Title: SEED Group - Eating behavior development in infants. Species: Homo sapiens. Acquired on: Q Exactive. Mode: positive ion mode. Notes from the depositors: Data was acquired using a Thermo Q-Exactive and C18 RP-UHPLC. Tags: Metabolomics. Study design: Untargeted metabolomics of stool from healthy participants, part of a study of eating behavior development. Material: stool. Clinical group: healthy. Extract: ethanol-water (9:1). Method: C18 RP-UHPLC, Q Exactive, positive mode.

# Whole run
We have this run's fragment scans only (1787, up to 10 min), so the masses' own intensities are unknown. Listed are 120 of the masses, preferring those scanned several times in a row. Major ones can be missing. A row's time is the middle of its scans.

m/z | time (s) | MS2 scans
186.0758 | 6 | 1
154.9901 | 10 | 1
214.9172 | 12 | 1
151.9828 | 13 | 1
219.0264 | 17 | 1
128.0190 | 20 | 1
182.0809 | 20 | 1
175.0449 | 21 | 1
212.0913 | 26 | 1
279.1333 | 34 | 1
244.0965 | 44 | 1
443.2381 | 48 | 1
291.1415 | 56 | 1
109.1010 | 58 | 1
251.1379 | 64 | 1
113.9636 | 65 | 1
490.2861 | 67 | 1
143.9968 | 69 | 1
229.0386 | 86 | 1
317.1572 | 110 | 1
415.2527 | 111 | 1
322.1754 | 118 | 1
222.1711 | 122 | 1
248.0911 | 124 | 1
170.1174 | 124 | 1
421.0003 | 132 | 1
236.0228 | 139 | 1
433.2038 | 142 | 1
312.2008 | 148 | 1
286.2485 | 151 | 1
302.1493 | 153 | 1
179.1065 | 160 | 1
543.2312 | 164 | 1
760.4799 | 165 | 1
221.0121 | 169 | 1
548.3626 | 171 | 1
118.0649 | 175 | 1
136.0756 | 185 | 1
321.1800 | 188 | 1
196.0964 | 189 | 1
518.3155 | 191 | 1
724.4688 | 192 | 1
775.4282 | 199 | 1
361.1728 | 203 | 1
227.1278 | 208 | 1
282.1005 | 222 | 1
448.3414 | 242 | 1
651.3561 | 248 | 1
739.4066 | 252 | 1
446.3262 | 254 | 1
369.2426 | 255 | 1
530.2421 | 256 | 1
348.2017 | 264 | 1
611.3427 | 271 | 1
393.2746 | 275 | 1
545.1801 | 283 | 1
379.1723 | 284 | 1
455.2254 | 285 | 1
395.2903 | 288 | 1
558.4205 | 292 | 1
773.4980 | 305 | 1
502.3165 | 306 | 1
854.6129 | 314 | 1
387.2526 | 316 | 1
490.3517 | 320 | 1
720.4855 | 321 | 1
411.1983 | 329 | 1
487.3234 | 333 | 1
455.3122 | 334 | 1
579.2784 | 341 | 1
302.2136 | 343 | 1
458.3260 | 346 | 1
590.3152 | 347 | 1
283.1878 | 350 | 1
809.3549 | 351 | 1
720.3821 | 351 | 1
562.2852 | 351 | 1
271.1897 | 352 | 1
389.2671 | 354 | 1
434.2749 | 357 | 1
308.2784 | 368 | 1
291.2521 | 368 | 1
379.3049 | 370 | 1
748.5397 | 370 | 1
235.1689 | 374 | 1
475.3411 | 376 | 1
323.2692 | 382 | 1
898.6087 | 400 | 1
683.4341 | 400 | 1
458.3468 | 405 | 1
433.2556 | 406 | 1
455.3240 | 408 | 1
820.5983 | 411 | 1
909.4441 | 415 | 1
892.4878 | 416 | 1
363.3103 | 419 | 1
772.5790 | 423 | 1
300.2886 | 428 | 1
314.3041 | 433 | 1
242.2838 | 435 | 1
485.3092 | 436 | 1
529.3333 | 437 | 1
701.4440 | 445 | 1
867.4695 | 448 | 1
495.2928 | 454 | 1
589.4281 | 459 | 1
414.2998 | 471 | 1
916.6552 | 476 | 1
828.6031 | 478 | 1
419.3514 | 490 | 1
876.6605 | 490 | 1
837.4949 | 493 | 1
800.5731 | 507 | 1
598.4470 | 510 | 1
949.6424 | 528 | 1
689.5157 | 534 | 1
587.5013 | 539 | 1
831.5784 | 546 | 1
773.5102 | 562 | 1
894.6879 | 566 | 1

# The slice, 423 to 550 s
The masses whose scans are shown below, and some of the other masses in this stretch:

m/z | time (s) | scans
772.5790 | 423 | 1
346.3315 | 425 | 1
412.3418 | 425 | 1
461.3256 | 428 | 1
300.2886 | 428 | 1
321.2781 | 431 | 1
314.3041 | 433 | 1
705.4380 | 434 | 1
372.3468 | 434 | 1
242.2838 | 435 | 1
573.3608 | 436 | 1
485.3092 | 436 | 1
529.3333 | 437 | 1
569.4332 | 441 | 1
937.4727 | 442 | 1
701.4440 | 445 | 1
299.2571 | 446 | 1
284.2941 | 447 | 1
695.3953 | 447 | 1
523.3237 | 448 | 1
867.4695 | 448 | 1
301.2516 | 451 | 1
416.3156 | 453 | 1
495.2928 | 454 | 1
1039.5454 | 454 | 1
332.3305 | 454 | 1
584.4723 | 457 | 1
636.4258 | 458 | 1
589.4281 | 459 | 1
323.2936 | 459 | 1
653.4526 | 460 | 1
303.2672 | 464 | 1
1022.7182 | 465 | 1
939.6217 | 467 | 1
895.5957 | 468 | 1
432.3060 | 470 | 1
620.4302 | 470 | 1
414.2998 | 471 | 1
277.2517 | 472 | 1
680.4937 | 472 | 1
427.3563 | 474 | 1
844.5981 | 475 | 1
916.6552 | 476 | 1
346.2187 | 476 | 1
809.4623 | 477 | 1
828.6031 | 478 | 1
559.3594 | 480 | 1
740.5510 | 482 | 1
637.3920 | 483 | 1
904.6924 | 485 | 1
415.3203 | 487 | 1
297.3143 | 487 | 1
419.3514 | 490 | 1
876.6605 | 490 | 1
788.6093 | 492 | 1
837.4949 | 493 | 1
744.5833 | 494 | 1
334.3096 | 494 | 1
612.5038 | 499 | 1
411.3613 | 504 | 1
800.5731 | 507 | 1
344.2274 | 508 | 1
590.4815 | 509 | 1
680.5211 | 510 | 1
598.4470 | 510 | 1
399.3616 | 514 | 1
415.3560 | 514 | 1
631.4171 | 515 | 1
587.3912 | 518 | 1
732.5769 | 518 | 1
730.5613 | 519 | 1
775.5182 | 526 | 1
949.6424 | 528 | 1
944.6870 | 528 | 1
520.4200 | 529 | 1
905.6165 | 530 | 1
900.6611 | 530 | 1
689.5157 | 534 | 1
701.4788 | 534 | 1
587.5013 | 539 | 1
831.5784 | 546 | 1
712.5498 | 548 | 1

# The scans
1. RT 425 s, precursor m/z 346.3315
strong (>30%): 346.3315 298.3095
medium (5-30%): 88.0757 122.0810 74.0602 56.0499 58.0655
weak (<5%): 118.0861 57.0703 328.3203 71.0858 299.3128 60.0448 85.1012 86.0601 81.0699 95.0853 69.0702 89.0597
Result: The ion is C20H44NO3+.

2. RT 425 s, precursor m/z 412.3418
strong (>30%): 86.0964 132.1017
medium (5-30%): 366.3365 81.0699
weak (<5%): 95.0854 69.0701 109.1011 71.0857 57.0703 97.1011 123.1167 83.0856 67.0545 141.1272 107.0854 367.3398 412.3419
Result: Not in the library, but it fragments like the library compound (CCCCCCCCCCCCCCC(=O)NC(CC(C)C)C(=O)O) offset by +56.0262 = +C3H4O. (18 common, 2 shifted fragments) Likely C24H45NO4, observed as [M+H]+.

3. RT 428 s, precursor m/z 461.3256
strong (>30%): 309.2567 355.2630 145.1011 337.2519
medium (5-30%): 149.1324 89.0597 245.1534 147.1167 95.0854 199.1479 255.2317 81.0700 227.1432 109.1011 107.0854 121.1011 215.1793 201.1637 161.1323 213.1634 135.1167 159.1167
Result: C28H45O5+; most likely C28H44O5 as [M+H]+. No structure assigned.
Possible structures (probability):
- CC(CCC(=O)OCCOCCO)C1CCC2C3CCC4CC(O)CCC4(C)C3CC(=O)C12C as [M+H-H2O]+ (in silico), p=12%
- CCOC(=O)C1CCC2(C)C(CCC3C2CC(=O)C2(C)C(C(C)CCC(=O)OC)CCC32)C1 as [M+H]+, p=10%
- CC(CCC(=O)OCC=CCO)C1CCC2C3CCC4CC(O)CCC4(C)C3CC(=O)C12C as [M+H]+, p=9%
- CCOC(=O)CCC(C)C1CCC2C3CCC4CC(OC(C)=O)CCC4(C)C3CC(=O)C12C as [M+H]+, p=3%
- something else, p=66%

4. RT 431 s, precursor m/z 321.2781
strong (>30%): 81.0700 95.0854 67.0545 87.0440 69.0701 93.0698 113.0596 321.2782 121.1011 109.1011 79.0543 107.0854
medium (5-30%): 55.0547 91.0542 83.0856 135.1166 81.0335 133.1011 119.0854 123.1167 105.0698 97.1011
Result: The ion is C21H37O2+.

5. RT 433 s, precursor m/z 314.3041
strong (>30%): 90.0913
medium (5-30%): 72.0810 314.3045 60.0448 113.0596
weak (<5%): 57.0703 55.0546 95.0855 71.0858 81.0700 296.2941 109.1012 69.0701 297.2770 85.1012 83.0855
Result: Level 3: related to the [M+H]+ ion of Pentadecanoyl Ethanolamide, CCCCCCCCCCCCCCC(=O)NCCO, with +C2H4 (+28.0313 Da). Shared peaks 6, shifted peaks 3. So [M+H]+ of C19H39NO2. Suggests C2H4 more (chain two carbons longer, or two methyls). The formula is firmer than the structure.

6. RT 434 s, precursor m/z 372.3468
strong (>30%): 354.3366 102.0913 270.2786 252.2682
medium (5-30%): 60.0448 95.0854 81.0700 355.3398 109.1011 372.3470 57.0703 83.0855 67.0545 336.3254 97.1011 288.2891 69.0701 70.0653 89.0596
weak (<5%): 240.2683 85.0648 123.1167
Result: Probably Cer 22:0;O2, C22H45NO3, as [M+H]+.

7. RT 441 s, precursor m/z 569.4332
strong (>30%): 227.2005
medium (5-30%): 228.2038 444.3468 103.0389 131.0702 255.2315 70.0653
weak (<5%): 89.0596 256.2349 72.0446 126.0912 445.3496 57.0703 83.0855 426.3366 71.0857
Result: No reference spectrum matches. Tentative formulas, best first: C35H57N2O4+ 0.20. By mass alone: 103.0389 C4H7O3+, 70.0653 C4H8N+.

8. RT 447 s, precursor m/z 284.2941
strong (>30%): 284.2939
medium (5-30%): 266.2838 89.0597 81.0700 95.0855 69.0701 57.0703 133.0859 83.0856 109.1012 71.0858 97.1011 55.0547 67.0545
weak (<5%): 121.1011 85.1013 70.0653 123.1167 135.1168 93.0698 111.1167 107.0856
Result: The ion is C18H38NO+.
Possible structures (probability):
- 1-aminooctadec-1-en-2-ol, CCCCCCCCCCCCCCCCC(O)=CN as [M+H]+, p=5%
- octadec-8-en-2-one, CCCCCCCCCC=CCCCCCC(C)=O as [M+NH4]+, p=5%
- 2-aminooctadec-3-en-1-ol, CCCCCCCCCCCCCCC=CC(N)CO as [M+H]+, p=4%
- something else, p=86%

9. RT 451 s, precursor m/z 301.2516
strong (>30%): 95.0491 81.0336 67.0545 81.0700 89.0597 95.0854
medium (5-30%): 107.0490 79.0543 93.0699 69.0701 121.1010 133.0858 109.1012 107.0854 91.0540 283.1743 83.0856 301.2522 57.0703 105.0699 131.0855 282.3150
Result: The ion is C21H33O+.
Possible structures (probability):
- 2-[(1E,8Z,11Z)-heptadeca-1,8,11-trienyl]furan, CCCCCC=CCC=CCCCCCC=Cc1ccco1 as [M+H]+, p=44%
- 1,4-Epoxy-16-hydroxyheneicos-1,3,12,14-tetraene, CCCCCC(O)C=CC=CCCCCCCCc1ccco1 as [M+H-H2O]+, p=9%
- something else, p=47%

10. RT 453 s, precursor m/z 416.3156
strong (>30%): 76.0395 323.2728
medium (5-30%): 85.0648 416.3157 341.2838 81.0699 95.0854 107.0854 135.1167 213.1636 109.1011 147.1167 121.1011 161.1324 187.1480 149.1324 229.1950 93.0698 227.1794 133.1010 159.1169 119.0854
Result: The ion is C26H42NO3+.

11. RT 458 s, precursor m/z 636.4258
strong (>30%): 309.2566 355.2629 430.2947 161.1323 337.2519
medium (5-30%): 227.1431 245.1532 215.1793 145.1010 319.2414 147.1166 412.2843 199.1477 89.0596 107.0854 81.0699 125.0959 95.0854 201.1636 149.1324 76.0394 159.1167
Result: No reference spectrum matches. Tentative formulas, best first: C39H58NO6+ 0.56. By mass alone: 161.1323 C12H17+, 147.1166 C11H15+, 145.1010 C11H13+, 107.0854 C8H11+, 89.0596 C4H9O2+. Possible markers: 89.0596 (polyethylene glycol unit).

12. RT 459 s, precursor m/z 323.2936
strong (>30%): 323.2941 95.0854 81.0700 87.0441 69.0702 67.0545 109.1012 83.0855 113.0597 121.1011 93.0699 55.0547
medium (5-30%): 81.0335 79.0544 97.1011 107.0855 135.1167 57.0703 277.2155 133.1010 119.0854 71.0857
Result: The ion is C21H39O2+. Class: Fatty Acyls.

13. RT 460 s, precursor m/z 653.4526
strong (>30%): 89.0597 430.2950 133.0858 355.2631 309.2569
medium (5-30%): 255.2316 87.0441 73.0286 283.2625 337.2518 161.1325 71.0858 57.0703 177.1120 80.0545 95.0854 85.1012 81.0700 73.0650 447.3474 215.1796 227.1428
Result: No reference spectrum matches. Formula: undetermined. By mass alone: 161.1325 C12H17+, 89.0597 C4H9O2+, 87.0441 C4H7O2+, 73.0286 C3H5O2+, 71.0858 C5H11+. Possible markers: 89.0597 (polyethylene glycol unit).

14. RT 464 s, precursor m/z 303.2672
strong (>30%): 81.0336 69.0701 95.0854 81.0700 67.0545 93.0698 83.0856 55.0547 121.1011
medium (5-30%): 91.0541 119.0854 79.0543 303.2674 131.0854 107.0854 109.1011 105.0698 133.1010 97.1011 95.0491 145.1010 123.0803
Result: The ion is C21H35O+.

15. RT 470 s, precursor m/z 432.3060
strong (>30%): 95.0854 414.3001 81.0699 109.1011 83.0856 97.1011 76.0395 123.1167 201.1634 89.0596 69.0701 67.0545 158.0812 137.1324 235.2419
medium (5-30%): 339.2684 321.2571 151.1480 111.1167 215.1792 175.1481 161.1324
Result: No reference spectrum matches. Formula: undetermined. By mass alone: 109.1011 C8H13+, 97.1011 C7H13+, 95.0854 C7H11+, 83.0856 C6H11+, 81.0699 C6H9+.

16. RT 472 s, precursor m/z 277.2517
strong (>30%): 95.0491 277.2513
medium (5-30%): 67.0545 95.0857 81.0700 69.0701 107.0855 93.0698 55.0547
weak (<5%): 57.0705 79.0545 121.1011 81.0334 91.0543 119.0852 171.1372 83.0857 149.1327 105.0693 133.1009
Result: The ion is C19H33O+.
Possible structures (probability):
- 1-(furan-2-yl)pentadecan-1-ol, CCCCCCCCCCCCCCC(O)c1ccco1 as [M+H-H2O]+, p=8%
- 2-[(E)-pentadec-1-enyl]furan, CCCCCCCCCCCCCC=Cc1ccco1 as [M+H]+, p=6%
- something else, p=86%

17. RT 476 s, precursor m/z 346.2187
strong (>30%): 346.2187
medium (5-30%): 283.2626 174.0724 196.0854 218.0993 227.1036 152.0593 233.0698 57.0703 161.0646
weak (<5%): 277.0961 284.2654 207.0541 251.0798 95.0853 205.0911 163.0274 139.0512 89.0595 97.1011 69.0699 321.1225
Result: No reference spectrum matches. Formula: undetermined. By mass alone: 97.1011 C7H13+, 95.0853 C7H11+, 89.0595 C4H9O2+, 69.0699 C5H9+, 57.0703 C4H9+.

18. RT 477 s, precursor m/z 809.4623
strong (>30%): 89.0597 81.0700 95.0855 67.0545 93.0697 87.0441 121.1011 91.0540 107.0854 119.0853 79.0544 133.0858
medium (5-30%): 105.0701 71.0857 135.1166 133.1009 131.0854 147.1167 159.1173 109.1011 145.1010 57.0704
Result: Best formula C43H68O14 as [M+H]+; not identified further.

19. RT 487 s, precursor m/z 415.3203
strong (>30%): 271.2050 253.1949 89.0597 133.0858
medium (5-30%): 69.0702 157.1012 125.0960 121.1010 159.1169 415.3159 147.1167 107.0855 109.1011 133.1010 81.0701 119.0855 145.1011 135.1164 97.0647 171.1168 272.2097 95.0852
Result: Formula C27H42O3, ion [M+H]+. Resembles diosgenin (CC1CCC2(OC1)OC1CC3C4CC=C5CC(O)CCC5(C)C4CCC3(C)C1C2C) but not peak for peak; possibly an isomer.

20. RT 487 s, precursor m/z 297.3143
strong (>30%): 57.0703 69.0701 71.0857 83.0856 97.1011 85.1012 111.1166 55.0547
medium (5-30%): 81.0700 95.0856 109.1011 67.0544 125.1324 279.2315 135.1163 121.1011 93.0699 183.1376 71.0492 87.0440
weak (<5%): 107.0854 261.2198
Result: The ion is C20H41O+.

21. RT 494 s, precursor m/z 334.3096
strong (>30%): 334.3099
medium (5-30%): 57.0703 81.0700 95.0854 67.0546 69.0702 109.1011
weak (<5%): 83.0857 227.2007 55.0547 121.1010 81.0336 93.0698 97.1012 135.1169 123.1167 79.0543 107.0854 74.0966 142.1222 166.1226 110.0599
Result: The ion is C22H40NO+.

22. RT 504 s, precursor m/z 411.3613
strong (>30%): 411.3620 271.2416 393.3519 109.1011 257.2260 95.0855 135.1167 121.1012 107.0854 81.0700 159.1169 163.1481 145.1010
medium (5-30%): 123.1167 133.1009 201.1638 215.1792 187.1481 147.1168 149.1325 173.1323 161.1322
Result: The ion is C29H47O+.
Possible structures for C29H46O [M+H]+ (probability):
- 4,4-Dimethylcholesta-8,14,24-trienol, CC(C)=CCCC(C)C1CC=C2C3=C(CCC21C)C1(C)CCC(O)C(C)(C)C1CC3, p=12%
- something else, p=88%

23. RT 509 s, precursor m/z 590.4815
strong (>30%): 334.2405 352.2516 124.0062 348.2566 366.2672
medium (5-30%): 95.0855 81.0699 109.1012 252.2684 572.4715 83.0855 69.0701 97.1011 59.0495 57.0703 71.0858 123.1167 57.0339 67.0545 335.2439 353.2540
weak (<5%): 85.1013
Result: C33H67NO5S, [M+H]+: CCCCCCCCCCCCCCCC(O)C(CS(=O)(=O)O)NC(=O)CCCCCCCCCCCCCC or an isomer (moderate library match). Chain, branch and double-bond positions are not determined.

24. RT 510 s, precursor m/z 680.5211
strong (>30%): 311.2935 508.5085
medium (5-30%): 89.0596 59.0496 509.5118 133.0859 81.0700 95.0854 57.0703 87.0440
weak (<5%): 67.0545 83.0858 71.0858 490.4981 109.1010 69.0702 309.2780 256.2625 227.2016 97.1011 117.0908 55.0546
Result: Best ion formula, uncertain: C36H75NO8P+.

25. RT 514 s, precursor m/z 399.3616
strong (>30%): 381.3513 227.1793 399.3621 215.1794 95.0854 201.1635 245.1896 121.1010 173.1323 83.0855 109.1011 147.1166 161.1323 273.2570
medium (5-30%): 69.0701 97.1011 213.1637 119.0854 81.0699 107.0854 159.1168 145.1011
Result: The ion is C28H47O+. Class: Steroids and steroid derivatives.

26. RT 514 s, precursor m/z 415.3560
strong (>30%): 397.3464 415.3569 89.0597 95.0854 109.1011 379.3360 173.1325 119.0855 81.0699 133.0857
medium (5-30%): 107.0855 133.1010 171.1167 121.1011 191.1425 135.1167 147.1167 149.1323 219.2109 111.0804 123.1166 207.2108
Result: C28H47O2+; most likely C28H46O2 as [M+H]+. No structure assigned.

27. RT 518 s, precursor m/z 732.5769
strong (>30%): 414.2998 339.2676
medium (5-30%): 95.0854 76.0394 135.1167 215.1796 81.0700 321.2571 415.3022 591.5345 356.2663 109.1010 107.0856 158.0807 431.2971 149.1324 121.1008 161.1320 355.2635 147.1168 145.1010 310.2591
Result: C44H78NO7+; most likely C44H77NO7 as [M+H]+. No structure assigned.
Possible structures for C44H77NO7 [M+H]+ (probability):
- CCCCCCC(O)CCCCCCCCCCC(=O)OC1CCC2(C)C(CCC3C2CC(O)C2(C)C(C(C)CCC(=O)NCC(=O)O)CCC32)C1 (in silico), p=22%
- something else, p=78%

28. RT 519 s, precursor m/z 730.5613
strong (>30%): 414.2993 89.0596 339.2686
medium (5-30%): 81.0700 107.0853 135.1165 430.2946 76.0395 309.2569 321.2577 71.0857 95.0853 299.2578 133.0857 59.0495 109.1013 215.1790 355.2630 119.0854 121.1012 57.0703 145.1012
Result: C44H76NO7+; most likely C44H75NO7 as [M+H]+. No structure assigned. A better scan would help confirm this.
Possible structures for C44H75NO7 [M+H]+ (probability):
- CCCCCCC(O)CCCCCCCCCCC(=O)OC1CCC2(C)C(CCC3C2CC(=O)C2(C)C(C(C)CCC(=O)NCC(=O)O)CCC32)C1 (in silico), p=18%
- something else, p=82%

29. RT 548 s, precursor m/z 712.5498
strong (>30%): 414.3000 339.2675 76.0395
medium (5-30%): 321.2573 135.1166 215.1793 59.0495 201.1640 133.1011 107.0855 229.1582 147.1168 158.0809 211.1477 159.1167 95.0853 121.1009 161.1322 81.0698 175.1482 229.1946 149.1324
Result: [M+H]+ of C44H73NO6; a weak lead is CCCCCC=CCC=CCCCCCCCC(=O)OC1CCC2(C)C(CCC3C2CC(O)C2(C)C(C(C)CCC(=O)NCC(=O)O)CCC32)C1 or something close to it.

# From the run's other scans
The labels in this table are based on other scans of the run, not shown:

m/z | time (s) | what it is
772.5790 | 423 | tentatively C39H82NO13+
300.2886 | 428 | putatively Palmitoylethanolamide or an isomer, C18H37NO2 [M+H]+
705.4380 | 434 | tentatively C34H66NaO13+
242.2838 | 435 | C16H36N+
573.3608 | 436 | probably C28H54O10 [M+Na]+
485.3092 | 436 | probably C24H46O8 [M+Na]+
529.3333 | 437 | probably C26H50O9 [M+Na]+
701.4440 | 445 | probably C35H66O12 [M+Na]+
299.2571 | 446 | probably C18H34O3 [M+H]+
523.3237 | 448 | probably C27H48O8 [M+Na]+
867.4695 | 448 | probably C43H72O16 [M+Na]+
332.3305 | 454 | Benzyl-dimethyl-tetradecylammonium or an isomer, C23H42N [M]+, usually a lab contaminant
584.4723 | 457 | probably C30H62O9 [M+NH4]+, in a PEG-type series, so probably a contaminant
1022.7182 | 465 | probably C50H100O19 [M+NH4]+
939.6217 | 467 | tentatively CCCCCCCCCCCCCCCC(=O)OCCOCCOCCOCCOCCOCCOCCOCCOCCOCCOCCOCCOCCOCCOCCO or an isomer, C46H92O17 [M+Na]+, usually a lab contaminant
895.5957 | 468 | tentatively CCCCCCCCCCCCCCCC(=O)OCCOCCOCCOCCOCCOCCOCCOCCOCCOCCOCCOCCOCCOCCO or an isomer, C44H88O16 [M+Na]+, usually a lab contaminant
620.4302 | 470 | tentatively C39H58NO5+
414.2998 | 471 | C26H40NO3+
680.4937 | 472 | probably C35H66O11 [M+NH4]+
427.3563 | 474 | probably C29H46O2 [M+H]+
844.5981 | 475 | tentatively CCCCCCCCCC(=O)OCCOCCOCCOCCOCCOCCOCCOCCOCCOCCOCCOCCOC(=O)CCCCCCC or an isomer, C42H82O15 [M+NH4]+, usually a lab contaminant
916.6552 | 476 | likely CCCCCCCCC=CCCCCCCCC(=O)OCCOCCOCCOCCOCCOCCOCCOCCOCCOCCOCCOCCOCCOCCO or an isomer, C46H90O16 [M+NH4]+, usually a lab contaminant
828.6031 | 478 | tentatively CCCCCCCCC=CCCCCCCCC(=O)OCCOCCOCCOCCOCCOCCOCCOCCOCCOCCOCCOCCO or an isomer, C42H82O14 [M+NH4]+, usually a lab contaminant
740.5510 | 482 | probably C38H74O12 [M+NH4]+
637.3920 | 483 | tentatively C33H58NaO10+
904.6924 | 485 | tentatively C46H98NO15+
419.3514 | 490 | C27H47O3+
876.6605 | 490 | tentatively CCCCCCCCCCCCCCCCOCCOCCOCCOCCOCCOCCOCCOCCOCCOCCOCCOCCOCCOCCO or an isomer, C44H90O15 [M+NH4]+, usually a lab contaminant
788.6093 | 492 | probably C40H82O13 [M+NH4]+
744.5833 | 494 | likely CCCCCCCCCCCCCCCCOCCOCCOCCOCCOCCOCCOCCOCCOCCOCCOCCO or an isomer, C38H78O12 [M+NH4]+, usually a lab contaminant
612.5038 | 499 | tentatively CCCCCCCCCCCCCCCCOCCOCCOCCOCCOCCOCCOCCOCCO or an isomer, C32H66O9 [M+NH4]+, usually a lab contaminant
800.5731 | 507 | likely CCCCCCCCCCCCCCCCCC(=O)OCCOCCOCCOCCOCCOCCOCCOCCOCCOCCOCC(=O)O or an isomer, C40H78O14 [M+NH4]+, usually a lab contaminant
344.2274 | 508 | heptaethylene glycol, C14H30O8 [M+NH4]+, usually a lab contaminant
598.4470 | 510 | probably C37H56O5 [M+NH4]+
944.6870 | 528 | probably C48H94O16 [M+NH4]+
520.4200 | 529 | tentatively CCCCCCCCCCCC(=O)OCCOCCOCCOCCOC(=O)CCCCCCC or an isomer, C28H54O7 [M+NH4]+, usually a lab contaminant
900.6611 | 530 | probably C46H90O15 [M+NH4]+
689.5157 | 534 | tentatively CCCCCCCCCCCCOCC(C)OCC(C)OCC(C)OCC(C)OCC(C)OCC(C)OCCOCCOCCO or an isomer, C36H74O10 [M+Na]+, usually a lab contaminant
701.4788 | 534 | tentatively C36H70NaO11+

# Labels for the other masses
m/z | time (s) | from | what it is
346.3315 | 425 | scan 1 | C20H44NO3+
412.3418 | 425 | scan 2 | probably C24H45NO4 [M+H]+
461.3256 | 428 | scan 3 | probably C28H44O5 [M+H]+
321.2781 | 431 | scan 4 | C21H37O2+
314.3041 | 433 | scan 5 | probably C19H39NO2 [M+H]+
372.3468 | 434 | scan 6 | likely Cer 22:0;O2, C22H45NO3 [M+H]+
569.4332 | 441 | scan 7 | unassigned
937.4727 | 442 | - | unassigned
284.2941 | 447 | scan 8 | C18H38NO+
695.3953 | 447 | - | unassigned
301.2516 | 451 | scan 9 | C21H33O+
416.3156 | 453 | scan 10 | C26H42NO3+
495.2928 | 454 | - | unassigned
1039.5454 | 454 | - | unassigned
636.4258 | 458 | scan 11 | unassigned
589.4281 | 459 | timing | probably [M+Na]+ of the molecule that gives 584.4723 (C30H62O9), in a PEG-type series, so probably a contaminant
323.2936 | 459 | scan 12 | C21H39O2+
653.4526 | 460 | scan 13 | unassigned
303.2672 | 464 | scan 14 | C21H35O+
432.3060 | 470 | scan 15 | unassigned
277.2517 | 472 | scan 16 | C19H33O+
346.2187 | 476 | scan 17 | unassigned
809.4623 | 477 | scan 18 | probably C43H68O14 [M+H]+
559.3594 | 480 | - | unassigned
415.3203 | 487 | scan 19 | tentatively diosgenin or an isomer, C27H42O3 [M+H]+
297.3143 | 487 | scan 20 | C20H41O+
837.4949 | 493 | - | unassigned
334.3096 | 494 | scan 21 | C22H40NO+
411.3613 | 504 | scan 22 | C29H47O+
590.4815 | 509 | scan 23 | tentatively CCCCCCCCCCCCCCCC(O)C(CS(=O)(=O)O)NC(=O)CCCCCCCCCCCCCC or an isomer, C33H67NO5S [M+H]+
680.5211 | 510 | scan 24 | tentatively C36H75NO8P+
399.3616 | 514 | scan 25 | C28H47O+
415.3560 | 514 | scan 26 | probably C28H46O2 [M+H]+
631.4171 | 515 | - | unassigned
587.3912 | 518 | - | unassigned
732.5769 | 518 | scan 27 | probably C44H77NO7 [M+H]+
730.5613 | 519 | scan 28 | probably C44H75NO7 [M+H]+
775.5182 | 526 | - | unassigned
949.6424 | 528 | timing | probably [M+Na]+ of the molecule that gives 944.6870 (C48H94O16)
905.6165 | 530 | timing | probably [M+Na]+ of the molecule that gives 900.6611 (C46H90O15)
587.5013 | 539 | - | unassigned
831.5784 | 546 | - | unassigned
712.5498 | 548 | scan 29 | tentatively CCCCCC=CCC=CCCCCCCCC(=O)OC1CCC2(C)C(CCC3C2CC(O)C2(C)C(C(C)CCC(=O)NCC(=O)O)CCC32)C1 or an isomer, C44H73NO6 [M+H]+

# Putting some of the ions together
- At 457 s, 2 masses probably come from one molecule, C30H62O9, in a PEG-type series, so probably a contaminant: 584.4723 [M+NH4]+ and 589.4281 [M+Na]+.
- At 528 s, 2 masses probably come from one molecule, C48H94O16: 944.6870 [M+NH4]+ and 949.6424 [M+Na]+.
- At 530 s, 2 masses probably come from one molecule, C46H90O15: 900.6611 [M+NH4]+ and 905.6165 [M+Na]+.